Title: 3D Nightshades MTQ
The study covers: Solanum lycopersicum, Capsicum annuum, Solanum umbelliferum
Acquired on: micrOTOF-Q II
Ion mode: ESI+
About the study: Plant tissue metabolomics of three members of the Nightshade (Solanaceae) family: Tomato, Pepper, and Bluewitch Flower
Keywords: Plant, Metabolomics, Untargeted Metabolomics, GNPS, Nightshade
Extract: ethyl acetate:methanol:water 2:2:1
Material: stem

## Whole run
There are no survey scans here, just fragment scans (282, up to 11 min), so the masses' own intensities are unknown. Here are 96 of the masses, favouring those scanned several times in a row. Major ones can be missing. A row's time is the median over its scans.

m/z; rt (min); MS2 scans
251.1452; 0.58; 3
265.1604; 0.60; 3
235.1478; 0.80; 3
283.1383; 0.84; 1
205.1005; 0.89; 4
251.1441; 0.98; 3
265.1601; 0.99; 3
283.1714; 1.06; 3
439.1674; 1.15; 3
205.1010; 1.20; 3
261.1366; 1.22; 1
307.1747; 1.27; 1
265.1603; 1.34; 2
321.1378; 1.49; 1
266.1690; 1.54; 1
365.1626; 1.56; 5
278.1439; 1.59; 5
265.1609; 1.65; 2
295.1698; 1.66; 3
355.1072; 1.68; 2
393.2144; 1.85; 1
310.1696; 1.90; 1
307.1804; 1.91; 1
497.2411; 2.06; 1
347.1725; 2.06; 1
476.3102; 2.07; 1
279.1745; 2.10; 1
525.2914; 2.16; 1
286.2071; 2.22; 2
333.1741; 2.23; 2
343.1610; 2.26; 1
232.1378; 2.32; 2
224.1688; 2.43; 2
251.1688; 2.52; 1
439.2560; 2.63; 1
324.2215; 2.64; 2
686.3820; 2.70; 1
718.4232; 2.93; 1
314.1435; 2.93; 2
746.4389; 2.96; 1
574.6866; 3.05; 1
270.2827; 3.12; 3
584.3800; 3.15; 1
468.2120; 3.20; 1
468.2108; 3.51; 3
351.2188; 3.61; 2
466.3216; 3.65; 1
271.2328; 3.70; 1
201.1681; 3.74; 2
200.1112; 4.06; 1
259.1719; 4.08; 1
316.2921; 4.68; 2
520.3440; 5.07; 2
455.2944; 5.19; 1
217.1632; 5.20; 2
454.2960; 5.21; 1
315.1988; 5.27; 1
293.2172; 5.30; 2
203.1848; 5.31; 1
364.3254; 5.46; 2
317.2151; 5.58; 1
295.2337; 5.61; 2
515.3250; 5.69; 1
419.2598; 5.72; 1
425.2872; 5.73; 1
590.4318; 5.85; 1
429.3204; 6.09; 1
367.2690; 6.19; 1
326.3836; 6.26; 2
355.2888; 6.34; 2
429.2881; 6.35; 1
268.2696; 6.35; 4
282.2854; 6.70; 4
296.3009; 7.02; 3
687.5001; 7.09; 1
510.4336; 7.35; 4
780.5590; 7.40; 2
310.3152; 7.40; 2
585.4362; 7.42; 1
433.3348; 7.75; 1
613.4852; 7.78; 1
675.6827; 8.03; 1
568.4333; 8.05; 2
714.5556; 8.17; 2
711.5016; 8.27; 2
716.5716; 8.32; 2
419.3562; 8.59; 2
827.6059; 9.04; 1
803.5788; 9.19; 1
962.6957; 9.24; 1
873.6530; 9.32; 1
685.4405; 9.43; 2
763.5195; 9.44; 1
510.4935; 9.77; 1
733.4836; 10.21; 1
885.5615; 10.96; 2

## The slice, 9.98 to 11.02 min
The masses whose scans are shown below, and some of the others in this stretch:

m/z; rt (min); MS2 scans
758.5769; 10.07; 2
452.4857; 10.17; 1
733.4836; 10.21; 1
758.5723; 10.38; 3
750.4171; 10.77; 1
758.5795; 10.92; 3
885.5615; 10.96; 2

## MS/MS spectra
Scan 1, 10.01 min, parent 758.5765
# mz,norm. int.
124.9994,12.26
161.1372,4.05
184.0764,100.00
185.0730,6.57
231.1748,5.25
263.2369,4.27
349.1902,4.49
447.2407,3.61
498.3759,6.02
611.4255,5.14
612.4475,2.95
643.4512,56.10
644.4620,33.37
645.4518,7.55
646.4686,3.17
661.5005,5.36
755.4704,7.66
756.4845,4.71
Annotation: Likely formula C42H80NO8P ([M+H]+, ion C42H81NO8P+). (p = 0.80). Class: Glycerophospholipids.
Peak formulas, by exact mass: 124.9994: C2H6O4P+ | 184.0764: C12H10NO+ | 231.1748: C16H23O+ | 263.2369: C18H31O+ | 349.1902: C20H30O3P+ | 644.4620: C35H67NO7P+ | 645.4518: C35H66O8P+

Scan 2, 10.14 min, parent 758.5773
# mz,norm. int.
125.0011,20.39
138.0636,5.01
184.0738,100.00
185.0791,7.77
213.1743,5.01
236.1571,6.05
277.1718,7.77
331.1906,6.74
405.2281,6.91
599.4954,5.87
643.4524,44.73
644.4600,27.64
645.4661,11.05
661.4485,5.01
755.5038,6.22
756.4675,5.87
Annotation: Ion formula probably C42H81NO8P+. This scan alone may not settle the call. (p = 0.65).
Peak formulas, by exact mass: 125.0011: C2H6O4P+ | 644.4600: C35H67NO7P+

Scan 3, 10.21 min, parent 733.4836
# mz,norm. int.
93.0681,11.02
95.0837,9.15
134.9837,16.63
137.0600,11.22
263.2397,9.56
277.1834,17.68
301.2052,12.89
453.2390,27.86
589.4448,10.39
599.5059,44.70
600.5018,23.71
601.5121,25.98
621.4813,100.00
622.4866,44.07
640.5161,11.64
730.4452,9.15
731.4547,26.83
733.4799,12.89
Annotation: Likely formula C40H71O8P ([M+Na]+, ion C40H71NaO8P+). (p = 0.76). Class: Glycerophospholipids.
Peak formulas, by exact mass: 137.0600: C8H9O2+ | 263.2397: C18H31O+ | 733.4799: C40H71NaO8P+ (precursor)

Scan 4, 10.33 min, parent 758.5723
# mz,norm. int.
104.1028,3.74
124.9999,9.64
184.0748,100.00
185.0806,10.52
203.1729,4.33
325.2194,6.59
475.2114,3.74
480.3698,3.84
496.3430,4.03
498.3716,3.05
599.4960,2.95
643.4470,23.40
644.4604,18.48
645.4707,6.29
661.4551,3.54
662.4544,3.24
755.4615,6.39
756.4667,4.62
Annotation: Likely formula C42H80NO8P ([M+H]+, ion C42H81NO8P+). (p = 0.90). Class: Glycerophospholipids.
Peak formulas, by exact mass: 124.9999: C2H6O4P+ | 496.3430: C24H51NO7P+ | 644.4604: C35H67NO7P+ | 645.4707: C39H66O5P+

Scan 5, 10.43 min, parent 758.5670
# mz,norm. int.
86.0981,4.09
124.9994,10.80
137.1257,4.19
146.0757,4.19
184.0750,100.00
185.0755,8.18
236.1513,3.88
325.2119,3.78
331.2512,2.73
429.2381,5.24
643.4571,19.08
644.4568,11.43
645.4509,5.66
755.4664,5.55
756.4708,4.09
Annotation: Likely formula C42H80NO8P ([M+H]+, ion C42H81NO8P+). (p = 0.97). Class: Glycerophospholipids.
Peak formulas, by exact mass: 86.0981: C5H12N+ | 124.9994: C2H6O4P+ | 429.2381: C22H38O6P+ | 645.4509: C35H66O8P+

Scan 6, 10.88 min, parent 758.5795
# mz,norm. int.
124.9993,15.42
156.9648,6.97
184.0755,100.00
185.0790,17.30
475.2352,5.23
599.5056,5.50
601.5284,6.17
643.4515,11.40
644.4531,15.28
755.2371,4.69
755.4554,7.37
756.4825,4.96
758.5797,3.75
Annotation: Tentatively the lipid PC 34:2 (C42H80NO8P, [M+H]+). (p = 0.51).
Peak formulas, by exact mass: 124.9993: C2H6O4P+ | 599.5056: C39H67O4+ | 601.5284: C36H74O4P+

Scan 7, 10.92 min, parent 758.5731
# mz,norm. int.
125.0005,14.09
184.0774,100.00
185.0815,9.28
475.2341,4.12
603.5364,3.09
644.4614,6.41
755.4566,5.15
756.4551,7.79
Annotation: Tentatively the lipid PC 34:2 (C42H80NO8P, [M+H]+). (p = 0.53).
Peak formulas, by exact mass: 125.0005: C2H6O4P+ | 184.0774: C12H10NO+ | 644.4614: C35H67NO7P+

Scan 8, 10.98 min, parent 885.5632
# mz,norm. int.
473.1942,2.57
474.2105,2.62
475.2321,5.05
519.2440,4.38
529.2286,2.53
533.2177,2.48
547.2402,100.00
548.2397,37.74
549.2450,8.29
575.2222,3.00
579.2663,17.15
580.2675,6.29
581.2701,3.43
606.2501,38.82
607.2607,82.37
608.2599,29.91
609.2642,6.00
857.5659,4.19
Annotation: Likely formula C55H72N4O6 ([M+H]+, ion C55H73N4O6+). (p = 0.89). Class: Tetrapyrroles and derivatives.
Peak formulas, by exact mass: 547.2402: C33H31N4O4+ | 548.2397: C35H34NO5+ | 579.2663: C34H35N4O5+ | 607.2607: C35H35N4O6+ | 857.5659: C54H73N4O5+ (loss of CO)

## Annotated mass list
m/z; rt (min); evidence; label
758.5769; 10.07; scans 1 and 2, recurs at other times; probably C42H80NO8P [M+H]+ (perhaps background, or a peak's tail)
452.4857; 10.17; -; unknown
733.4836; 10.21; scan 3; probably C40H71O8P [M+Na]+
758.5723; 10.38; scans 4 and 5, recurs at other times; probably C42H80NO8P [M+H]+ (perhaps background, or a peak's tail)
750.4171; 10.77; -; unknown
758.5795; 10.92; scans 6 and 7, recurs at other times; tentatively PC 34:2, C42H80NO8P [M+H]+ (perhaps background, or a peak's tail)
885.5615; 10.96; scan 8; probably C55H72N4O6 [M+H]+